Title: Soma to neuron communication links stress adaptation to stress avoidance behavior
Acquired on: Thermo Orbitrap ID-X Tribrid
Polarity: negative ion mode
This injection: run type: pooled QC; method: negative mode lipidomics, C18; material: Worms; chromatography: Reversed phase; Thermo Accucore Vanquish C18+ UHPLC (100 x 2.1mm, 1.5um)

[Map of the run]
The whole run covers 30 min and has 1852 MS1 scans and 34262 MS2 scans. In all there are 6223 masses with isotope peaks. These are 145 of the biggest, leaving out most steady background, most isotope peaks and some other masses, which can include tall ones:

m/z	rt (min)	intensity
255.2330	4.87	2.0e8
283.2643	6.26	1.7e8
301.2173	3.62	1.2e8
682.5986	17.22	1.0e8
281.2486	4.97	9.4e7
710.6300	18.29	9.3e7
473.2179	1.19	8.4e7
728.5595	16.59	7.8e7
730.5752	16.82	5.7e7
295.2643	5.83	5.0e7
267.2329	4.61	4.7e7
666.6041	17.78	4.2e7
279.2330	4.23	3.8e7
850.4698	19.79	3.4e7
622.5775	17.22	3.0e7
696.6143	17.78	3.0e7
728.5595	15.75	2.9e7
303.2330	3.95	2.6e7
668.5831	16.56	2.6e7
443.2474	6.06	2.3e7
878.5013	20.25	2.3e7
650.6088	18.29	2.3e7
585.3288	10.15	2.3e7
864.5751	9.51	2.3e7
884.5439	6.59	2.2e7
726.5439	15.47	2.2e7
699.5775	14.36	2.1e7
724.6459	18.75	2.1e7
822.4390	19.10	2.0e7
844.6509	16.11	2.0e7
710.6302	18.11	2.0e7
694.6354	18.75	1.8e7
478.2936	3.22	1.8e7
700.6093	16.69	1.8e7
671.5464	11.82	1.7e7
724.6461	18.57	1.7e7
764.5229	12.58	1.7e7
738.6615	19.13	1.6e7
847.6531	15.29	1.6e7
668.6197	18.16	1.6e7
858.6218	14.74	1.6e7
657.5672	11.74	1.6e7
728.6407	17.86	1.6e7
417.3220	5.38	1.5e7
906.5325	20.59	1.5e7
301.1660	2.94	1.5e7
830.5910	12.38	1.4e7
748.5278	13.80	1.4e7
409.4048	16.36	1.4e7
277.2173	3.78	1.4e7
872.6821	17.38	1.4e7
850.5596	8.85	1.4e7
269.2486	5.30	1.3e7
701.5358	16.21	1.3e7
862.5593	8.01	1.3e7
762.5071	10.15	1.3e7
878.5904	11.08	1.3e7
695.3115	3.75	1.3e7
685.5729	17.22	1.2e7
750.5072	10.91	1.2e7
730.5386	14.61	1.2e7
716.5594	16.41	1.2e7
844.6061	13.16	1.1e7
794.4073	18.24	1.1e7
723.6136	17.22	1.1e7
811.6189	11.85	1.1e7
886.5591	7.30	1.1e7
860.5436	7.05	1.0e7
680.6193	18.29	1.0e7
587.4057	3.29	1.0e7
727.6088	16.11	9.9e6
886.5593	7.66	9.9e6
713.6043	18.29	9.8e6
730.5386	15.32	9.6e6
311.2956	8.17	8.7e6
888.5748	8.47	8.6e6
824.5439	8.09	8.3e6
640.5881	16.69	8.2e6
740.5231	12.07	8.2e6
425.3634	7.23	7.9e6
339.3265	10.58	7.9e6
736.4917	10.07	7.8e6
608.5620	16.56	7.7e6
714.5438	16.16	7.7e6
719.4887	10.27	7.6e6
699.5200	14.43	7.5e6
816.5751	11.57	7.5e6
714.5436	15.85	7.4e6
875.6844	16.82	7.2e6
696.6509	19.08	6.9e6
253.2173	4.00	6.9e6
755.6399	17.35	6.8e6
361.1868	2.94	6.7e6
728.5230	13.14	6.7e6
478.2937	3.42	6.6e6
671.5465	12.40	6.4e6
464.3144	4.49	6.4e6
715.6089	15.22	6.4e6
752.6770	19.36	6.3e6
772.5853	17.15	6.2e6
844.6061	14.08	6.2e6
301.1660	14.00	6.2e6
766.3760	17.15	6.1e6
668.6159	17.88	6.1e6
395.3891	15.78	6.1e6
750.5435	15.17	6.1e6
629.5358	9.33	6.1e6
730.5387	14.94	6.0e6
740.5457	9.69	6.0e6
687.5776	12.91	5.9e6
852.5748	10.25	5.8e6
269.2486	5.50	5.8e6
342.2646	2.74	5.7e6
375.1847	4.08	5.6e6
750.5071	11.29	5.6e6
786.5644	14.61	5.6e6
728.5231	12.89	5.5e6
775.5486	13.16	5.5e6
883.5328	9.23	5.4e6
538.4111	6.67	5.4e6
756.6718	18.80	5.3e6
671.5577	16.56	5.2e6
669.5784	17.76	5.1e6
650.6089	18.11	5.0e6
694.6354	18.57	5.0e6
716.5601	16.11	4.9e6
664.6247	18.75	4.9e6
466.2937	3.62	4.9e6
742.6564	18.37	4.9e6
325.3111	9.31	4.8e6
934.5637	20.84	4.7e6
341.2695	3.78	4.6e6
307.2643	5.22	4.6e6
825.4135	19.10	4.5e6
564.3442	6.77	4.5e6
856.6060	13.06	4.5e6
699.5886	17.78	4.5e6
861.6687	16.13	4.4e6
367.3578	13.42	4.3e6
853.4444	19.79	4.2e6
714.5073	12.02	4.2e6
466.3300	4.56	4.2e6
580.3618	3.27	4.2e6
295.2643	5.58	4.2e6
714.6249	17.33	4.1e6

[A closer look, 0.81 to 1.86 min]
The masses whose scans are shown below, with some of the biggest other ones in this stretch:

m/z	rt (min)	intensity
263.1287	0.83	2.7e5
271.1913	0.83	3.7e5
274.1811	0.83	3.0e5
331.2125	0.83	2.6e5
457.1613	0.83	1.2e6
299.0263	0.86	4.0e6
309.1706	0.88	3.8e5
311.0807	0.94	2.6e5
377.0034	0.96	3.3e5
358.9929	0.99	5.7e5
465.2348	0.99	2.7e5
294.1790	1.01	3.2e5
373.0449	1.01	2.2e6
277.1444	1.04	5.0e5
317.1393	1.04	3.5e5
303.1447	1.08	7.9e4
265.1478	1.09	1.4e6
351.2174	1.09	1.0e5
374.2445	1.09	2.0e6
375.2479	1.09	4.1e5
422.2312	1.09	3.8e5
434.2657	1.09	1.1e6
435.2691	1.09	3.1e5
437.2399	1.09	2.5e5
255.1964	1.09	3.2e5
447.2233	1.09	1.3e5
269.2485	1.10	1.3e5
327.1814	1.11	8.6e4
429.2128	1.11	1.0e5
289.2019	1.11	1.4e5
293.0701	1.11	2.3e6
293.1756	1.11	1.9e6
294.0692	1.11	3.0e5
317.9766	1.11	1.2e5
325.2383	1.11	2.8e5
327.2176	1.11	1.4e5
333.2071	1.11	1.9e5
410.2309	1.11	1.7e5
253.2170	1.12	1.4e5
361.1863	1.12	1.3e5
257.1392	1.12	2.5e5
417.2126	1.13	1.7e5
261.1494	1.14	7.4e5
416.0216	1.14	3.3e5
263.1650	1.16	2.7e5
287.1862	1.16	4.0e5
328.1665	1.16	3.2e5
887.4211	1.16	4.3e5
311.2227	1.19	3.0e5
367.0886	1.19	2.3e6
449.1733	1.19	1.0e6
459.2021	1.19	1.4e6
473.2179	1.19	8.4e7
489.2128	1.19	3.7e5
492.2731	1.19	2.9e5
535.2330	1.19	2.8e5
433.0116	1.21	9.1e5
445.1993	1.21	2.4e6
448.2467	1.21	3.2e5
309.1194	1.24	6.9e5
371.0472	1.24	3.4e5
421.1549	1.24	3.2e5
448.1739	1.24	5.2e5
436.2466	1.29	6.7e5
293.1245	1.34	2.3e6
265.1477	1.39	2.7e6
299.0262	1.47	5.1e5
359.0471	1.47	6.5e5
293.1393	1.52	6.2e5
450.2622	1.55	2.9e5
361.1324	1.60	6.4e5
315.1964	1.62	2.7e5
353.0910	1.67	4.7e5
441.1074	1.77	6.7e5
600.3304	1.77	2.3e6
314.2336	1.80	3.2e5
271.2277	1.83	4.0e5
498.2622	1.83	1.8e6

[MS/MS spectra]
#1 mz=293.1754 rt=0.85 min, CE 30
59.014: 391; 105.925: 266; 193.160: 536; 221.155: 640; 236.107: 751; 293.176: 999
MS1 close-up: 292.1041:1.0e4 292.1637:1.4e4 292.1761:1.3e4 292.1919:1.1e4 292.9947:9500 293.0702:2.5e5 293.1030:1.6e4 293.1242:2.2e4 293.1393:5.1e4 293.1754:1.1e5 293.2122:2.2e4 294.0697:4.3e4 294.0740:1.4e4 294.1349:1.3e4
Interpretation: C17H25O4-; most likely C17H26O4 as [M-H]-. No structure assigned. Estimated probability 0.76. The spectrum may be mixed.
Candidates for C17H26O4 [M-H]-, with the chance of each:
- 0.26 6-Gingerol, CCCCCC(O)CC(=O)CCc1ccc(O)c(OC)c1
- 0.74 something else
Peaks:
- 293.176 C17H25O4- (precursor)
- 221.155 C14H21O2- (C3H4O2 lost)
- 193.160 C13H21O-
- 59.014 C2H3O2-

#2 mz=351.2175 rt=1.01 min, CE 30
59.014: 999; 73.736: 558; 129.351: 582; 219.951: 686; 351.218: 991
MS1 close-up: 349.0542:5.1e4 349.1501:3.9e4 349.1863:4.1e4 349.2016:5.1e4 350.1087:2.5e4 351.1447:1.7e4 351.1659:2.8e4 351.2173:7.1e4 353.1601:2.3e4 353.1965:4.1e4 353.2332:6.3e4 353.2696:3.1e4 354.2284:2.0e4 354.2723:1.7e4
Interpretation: Ion formula C20H31O5-; adduct and structure open. A better scan would help confirm this.

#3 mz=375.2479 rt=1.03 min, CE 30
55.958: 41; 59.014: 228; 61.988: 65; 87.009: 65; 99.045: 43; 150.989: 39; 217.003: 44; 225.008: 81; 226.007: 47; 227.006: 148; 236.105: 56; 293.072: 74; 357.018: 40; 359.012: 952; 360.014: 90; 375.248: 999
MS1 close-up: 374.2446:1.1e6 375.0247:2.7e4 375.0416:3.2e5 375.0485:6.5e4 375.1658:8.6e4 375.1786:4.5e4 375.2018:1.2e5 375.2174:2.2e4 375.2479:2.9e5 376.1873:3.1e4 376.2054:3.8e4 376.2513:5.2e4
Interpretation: Not annotated. The spectrum may be mixed.

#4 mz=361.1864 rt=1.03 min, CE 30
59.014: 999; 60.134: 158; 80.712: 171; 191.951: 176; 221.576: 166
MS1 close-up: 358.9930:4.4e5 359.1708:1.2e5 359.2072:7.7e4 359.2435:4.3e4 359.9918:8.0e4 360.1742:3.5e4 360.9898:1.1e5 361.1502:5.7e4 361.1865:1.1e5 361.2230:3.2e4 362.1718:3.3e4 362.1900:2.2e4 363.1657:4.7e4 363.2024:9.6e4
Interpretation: Ion formula C17H29O8-; adduct and structure open. A better scan would help confirm this. Estimated probability 0.96. The spectrum may be mixed.
Peaks:
- 59.014 C2H3O2-

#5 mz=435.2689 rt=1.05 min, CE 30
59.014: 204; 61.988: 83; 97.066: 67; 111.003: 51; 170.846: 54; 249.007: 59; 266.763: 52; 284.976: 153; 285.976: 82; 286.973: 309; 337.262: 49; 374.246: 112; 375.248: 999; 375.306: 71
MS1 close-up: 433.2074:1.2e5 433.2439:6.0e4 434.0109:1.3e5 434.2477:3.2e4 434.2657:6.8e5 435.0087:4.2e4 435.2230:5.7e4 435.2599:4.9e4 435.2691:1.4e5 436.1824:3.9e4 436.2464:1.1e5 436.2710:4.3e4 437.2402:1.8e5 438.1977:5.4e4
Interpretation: Tentative composition C23H36N3O5-. What was isolated is the M+1 isotope of that ion. The spectrum may be mixed.

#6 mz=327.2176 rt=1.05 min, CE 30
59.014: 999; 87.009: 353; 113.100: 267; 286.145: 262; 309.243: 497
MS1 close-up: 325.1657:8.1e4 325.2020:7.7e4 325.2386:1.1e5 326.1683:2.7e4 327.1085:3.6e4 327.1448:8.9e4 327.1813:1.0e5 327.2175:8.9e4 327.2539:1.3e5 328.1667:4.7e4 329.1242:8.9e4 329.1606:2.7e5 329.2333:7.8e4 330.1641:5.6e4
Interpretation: Ion formula C18H31O5-; adduct and structure open. Estimated probability 0.90.
Peaks:
- 87.009 C3H3O3-
- 59.014 C2H3O2-

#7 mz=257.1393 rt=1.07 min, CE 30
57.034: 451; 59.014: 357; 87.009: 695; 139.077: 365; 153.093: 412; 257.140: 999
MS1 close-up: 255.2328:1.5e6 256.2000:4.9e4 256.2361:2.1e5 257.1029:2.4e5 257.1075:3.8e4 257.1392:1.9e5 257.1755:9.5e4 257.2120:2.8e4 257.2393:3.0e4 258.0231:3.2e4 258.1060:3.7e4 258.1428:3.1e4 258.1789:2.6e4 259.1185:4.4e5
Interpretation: Ion formula C13H21O5-; adduct and structure open. Estimated probability 0.97.
Peaks:
- 257.140 C13H21O5- (precursor)
- 153.093 C9H13O2-
- 139.077 C8H11O2-
- 87.009 C3H3O3-
- 59.014 C2H3O2-
- 57.034 C3H5O-

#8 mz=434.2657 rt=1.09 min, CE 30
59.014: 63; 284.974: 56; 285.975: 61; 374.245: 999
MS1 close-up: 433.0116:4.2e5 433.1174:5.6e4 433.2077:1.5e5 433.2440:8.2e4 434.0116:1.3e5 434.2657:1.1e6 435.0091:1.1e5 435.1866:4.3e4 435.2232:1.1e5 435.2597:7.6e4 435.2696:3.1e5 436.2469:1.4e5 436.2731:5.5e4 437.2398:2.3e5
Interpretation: C23H36N3O5-; most likely C21H33N3O3 as [M+CH3COO]-. No structure assigned. Estimated probability 0.78. Class: Benzene and substituted derivatives.
Candidates for C21H33N3O3 [M+CH3COO]-, with the chance of each:
- 0.49 CC(C)(C)C(=O)Nc1cc(NC(=O)C(C)(C)C)cc(NC(=O)C(C)(C)C)c1
- 0.04 N-[3,5-bis(3-methylbutanoylamino)phenyl]-3-methylbutanamide, CC(C)CC(=O)Nc1cc(NC(=O)CC(C)C)cc(NC(=O)CC(C)C)c1
- 0.47 something else
Peaks:
- 374.245 C21H32N3O3- (C2H4O2 lost)
- 59.014 C2H3O2-

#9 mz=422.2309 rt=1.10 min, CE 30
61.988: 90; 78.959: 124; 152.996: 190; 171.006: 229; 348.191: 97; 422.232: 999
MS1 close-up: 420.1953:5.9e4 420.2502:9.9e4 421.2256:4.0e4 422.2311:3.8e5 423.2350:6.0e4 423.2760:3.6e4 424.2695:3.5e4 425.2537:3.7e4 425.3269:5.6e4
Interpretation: Tentative composition C19H37NO7P-. Estimated probability 0.62.
Peaks:
- 422.232 C19H37NO7P- (precursor)
- 171.006 C3H8O6P-
- 152.996 C3H6O5P-
- 78.959 O3P-

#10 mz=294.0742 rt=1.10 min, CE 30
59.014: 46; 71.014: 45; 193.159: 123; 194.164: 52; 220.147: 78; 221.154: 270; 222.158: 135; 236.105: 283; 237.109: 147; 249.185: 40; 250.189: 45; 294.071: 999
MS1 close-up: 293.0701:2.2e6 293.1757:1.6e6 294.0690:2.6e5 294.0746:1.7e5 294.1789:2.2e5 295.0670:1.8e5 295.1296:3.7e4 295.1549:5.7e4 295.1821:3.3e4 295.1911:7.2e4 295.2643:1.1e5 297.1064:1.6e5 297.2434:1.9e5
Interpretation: Unassigned. The spectrum may be mixed.

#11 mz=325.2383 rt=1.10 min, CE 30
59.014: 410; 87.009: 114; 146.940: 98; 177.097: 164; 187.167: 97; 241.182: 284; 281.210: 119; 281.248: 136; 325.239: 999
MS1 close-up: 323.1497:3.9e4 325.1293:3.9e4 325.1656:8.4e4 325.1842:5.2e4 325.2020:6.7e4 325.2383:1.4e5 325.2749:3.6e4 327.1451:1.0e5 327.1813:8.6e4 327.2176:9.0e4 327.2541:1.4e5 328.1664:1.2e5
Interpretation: Ion formula C19H33O4-; adduct and structure open. A better scan would help confirm this. The spectrum may be mixed.

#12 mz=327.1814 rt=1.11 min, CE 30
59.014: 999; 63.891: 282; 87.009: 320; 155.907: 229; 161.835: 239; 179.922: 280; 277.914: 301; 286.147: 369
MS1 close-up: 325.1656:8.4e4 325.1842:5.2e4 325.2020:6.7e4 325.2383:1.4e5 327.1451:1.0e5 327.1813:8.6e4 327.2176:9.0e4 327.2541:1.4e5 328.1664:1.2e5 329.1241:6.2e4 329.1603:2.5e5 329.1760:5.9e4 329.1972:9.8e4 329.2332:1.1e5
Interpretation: Tentative composition C17H27O6-. A better scan would help confirm this. The spectrum may be mixed.

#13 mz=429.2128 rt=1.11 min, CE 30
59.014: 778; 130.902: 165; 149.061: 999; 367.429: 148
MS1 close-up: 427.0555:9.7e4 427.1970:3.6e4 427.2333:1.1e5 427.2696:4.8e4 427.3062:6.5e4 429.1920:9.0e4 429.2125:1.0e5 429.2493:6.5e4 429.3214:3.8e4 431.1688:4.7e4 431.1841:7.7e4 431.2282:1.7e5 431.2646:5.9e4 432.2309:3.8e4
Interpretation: Tentative composition C21H33O9-. A better scan would help confirm this. Estimated probability 0.73. The spectrum may be mixed.
Peaks:
- 149.061 C9H9O2-
- 59.014 C2H3O2-

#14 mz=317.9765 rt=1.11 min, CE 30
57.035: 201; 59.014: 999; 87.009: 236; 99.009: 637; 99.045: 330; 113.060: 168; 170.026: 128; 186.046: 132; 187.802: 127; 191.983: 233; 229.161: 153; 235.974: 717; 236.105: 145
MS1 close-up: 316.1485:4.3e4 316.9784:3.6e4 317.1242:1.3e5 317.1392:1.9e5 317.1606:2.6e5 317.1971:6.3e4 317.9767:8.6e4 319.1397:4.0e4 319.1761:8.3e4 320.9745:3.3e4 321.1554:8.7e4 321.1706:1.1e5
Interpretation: Likely salt cluster ion: C6H11NO8PNaK-. Estimated probability 0.84.

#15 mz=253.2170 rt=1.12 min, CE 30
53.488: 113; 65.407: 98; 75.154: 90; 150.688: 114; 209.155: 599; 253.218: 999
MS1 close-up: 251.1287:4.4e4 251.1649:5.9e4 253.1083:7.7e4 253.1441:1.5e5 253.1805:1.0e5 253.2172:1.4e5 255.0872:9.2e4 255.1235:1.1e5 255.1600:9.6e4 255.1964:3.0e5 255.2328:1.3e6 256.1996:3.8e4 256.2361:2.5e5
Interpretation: C16H29O2-; most likely C16H30O2 as [M-H]-. No structure assigned. A better scan would help confirm this. Estimated probability 0.75. The spectrum may be mixed.
Peaks:
- 253.218 C16H29O2- (precursor)
- 209.155 C13H21O2- (C3H8 lost)

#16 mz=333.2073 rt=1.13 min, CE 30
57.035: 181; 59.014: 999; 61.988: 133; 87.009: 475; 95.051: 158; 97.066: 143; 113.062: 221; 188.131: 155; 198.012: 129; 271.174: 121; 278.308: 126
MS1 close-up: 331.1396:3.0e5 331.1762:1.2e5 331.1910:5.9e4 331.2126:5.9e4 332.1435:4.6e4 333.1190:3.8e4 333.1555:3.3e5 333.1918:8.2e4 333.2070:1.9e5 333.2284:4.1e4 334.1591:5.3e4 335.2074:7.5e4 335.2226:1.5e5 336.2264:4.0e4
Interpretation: Tentative formulas, best first: C20H29O4-, score 0.39. The spectrum may be mixed.

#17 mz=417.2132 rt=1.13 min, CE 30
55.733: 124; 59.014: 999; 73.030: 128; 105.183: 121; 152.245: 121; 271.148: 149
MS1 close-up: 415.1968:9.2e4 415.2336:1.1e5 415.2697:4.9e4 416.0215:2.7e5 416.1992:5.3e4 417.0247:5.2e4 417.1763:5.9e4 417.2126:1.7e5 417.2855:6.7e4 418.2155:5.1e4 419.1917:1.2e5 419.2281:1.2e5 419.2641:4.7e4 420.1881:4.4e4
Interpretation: Ion formula C20H33O9-; adduct and structure open. A better scan would help confirm this. Estimated probability 0.95. The spectrum may be mixed.
Peaks:
- 73.030 C3H5O2-
- 59.014 C2H3O2-

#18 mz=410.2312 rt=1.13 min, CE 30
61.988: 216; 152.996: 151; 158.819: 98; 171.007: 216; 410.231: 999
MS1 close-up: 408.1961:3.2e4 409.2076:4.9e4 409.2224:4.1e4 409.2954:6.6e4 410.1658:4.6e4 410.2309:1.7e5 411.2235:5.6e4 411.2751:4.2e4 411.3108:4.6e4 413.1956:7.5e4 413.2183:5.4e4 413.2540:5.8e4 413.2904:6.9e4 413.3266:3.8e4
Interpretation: Tentative composition C18H37NO7P-. Estimated probability 0.86. Class: Glycerophospholipids.
Peaks:
- 410.231 C18H37NO7P- (precursor)
- 171.007 C3H8O6P-
- 152.996 C3H6O5P-

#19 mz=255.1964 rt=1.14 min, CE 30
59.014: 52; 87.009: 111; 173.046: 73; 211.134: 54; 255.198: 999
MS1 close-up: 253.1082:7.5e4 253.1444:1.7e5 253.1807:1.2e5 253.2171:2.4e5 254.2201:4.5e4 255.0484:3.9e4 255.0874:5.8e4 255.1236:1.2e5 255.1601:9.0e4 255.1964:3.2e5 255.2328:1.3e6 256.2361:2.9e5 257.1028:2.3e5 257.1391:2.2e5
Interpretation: Tentative composition C15H27O3-. Estimated probability 0.81. The spectrum may be mixed.
Peaks:
- 255.198 C15H27O3- (precursor)
- 211.134 C12H19O3- (C3H8 lost)
- 87.009 C3H3O3-
- 59.014 C2H3O2-

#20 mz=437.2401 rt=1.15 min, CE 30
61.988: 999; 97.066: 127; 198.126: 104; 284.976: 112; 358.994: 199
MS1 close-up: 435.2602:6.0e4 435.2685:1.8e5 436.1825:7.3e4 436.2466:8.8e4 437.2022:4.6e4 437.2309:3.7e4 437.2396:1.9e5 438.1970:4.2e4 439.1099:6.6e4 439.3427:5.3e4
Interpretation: Comes out with scan 8, and the two masses fit one molecule, C21H33N3O3, as [M+CH3COO]- there and [M+NO3]- here. From this scan alone: Tentative formulas, best first: C21H33N4O6-, score 0.15.

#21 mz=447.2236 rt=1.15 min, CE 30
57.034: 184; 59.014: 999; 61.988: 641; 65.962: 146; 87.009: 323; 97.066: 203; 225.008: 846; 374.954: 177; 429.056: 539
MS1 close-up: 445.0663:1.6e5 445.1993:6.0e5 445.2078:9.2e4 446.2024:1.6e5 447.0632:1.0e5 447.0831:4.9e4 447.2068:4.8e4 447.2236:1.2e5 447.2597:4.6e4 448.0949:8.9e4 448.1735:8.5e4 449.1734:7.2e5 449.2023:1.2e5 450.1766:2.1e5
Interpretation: Ion formula C21H35O10-; adduct and structure open. This ion alone may not settle the call. Some main peaks are unassigned, so the spectrum may be mixed. The spectrum may be mixed.

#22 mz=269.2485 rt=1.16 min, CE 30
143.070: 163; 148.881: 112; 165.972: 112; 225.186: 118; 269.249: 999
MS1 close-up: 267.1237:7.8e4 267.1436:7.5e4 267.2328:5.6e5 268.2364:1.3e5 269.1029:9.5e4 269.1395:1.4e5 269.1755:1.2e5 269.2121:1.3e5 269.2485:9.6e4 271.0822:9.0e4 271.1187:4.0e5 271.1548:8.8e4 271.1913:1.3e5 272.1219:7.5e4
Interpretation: Tentative composition C17H33O2-. The spectrum may be mixed.

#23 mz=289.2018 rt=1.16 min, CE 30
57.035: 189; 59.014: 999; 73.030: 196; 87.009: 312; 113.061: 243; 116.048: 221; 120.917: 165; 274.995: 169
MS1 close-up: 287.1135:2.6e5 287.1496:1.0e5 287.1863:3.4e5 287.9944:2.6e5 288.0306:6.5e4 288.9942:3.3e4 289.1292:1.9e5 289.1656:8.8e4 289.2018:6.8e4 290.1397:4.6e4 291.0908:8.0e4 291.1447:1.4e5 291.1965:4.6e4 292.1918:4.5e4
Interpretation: Tentative composition C15H29O5-. Estimated probability 0.80. The spectrum may be mixed.
Peaks:
- 113.061 C6H9O2-
- 87.009 C3H3O3-
- 73.030 C3H5O2-
- 59.014 C2H3O2-
- 57.035 C3H5O-

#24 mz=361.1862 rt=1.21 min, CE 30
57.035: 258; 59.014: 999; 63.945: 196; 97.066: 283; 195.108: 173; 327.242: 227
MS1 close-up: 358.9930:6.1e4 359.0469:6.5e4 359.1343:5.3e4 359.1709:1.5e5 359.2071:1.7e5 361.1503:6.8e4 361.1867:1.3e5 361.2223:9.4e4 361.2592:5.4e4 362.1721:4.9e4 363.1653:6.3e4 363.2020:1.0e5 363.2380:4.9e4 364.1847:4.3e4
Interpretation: Ion formula C17H29O8-; adduct and structure open. Estimated probability 0.99.
Peaks:
- 97.066 C6H9O-
- 59.014 C2H3O2-
- 57.035 C3H5O-

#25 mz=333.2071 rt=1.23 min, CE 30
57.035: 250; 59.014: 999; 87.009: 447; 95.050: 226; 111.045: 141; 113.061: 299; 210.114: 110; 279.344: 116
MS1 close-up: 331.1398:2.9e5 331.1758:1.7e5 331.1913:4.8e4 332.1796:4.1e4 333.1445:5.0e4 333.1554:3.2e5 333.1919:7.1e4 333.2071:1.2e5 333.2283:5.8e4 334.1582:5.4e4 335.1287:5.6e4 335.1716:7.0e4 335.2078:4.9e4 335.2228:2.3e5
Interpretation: Ion formula C20H29O4-; adduct and structure open. Estimated probability 0.99.
Peaks:
- 113.061 C6H9O2-
- 111.045 C6H7O2-
- 95.050 C6H7O-
- 87.009 C3H3O3-
- 59.014 C2H3O2-
- 57.035 C3H5O-

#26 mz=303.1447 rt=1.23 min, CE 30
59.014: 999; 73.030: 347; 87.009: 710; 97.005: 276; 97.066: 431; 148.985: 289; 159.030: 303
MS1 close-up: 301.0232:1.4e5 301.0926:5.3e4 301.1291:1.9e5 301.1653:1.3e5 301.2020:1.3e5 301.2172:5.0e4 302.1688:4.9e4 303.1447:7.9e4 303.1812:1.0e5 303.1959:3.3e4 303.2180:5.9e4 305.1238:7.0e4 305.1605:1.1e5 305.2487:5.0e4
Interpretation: Ion formula C14H23O7-; adduct and structure open. Estimated probability 0.92.
Peaks:
- 159.030 C6H7O5-
- 97.066 C6H9O-
- 87.009 C3H3O3-
- 73.030 C3H5O2-
- 59.014 C2H3O2-

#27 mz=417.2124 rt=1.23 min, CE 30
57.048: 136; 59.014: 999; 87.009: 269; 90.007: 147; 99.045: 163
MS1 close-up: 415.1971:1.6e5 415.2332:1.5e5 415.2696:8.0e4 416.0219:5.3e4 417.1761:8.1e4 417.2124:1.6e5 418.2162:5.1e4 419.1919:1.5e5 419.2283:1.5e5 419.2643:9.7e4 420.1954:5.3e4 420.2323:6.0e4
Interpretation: Ion formula C20H33O9-; adduct and structure open. Estimated probability 0.92.
Peaks:
- 99.045 C5H7O2-
- 87.009 C3H3O3-
- 59.014 C2H3O2-

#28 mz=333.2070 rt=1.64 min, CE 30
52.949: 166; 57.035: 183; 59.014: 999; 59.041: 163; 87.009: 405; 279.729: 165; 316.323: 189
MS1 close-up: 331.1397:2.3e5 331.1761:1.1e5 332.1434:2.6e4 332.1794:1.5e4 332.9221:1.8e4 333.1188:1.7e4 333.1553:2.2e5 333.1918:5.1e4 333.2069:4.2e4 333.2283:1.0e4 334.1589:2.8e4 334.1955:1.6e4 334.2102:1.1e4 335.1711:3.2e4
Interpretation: Ion formula C20H29O4-; adduct and structure open. Estimated probability 0.94.
Peaks:
- 87.009 C3H3O3-
- 59.014 C2H3O2-
- 57.035 C3H5O-

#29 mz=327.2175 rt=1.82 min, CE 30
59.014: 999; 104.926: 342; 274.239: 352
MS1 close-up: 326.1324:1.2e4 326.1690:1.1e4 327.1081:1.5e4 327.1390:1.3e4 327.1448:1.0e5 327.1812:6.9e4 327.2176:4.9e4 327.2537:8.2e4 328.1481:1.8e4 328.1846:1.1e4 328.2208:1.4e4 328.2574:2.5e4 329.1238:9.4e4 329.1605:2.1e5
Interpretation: Tentative composition C18H31O5-. Estimated probability 0.64. The spectrum may be mixed.
Peaks:
- 59.014 C2H3O2-

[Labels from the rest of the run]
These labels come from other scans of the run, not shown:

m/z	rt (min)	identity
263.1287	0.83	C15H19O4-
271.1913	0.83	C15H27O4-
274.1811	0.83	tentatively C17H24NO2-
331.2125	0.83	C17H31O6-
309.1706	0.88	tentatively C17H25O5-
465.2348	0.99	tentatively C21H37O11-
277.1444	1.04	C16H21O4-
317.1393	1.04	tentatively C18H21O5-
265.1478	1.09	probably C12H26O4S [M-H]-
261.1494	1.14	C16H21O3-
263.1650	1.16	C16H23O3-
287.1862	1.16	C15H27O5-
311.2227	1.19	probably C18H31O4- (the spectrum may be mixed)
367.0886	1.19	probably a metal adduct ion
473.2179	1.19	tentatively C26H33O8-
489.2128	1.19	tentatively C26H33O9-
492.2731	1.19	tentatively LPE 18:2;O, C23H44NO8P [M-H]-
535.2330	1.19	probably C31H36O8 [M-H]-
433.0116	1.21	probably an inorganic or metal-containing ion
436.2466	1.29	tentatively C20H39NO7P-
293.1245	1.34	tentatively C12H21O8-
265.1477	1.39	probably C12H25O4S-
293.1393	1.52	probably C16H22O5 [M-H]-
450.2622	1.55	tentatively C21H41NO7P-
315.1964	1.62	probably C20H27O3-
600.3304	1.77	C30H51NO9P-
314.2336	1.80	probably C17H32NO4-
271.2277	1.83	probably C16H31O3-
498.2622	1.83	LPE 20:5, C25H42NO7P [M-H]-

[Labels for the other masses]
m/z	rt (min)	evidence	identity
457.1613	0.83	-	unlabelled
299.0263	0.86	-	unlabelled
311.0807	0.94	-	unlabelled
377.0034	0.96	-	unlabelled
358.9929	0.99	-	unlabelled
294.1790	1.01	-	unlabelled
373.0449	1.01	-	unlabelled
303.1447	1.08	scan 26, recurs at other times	C14H23O7- (perhaps background, or a peak's tail)
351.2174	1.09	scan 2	probably C20H31O5-
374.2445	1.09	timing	probably [M-H]- of the molecule that gives 434.2657 (C21H33N3O3)
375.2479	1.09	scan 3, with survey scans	probably an isotope peak of 374.2445
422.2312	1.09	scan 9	tentatively C19H37NO7P-
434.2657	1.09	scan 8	probably C21H33N3O3 [M+CH3COO]-
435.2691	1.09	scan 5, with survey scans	probably an isotope peak of 434.2657
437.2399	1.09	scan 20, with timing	probably [M+NO3]- of the molecule that gives 434.2657 (C21H33N3O3)
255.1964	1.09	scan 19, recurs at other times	tentatively C15H27O3- (the spectrum may be mixed) (perhaps background, or a peak's tail)
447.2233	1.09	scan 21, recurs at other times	probably C21H35O10- (the spectrum may be mixed) (perhaps background, or a peak's tail)
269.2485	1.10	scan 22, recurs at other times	tentatively C17H33O2- (the spectrum may be mixed) (perhaps background, or a peak's tail)
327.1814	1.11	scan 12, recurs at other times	tentatively C17H27O6- (the spectrum may be mixed) (perhaps background, or a peak's tail)
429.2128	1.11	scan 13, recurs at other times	tentatively C21H33O9- (the spectrum may be mixed) (perhaps background, or a peak's tail)
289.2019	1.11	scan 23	tentatively C15H29O5- (the spectrum may be mixed)
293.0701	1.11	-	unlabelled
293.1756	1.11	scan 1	probably C17H26O4 [M-H]- (the spectrum may be mixed)
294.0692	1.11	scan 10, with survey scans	probably an isotope peak of 293.0701
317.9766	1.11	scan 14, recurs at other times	probably a salt cluster ion (perhaps background, or a peak's tail)
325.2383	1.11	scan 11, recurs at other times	probably C19H33O4- (the spectrum may be mixed) (perhaps background, or a peak's tail)
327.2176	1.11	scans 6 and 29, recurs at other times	C18H31O5- (perhaps background, or a peak's tail)
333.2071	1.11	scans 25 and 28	C20H29O4-
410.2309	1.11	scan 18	tentatively C18H37NO7P-
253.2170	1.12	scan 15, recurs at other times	probably C16H30O2 [M-H]- (the spectrum may be mixed) (perhaps background, or a peak's tail)
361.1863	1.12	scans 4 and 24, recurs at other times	probably C17H29O8- (the spectrum may be mixed) (perhaps background, or a peak's tail)
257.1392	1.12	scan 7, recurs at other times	C13H21O5- (perhaps background, or a peak's tail)
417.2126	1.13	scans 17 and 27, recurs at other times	probably C20H33O9- (the spectrum may be mixed) (perhaps background, or a peak's tail)
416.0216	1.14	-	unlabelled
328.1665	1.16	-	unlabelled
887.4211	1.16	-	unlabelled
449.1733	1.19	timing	probably [M+Cl]- of the molecule that gives 473.2179 (tentatively C24H30O6)
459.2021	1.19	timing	probably [M+HCOO]- of the molecule that gives 473.2179 (tentatively C24H30O6)
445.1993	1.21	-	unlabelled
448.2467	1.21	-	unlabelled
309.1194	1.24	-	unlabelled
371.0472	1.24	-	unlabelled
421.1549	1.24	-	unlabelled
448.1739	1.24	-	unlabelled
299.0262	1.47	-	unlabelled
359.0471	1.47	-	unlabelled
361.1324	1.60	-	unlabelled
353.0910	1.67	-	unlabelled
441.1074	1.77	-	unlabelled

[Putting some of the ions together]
- At 1.09 min, 3 masses probably come from one molecule, C21H33N3O3: 434.2657 [M+CH3COO]-, 374.2445 [M-H]- and 437.2399 [M+NO3]-.
- At 1.19 min, 3 masses probably come from one molecule, C24H30O6: 473.2179 [M+CH3COO]-, 459.2021 [M+HCOO]- and 449.1733 [M+Cl]-.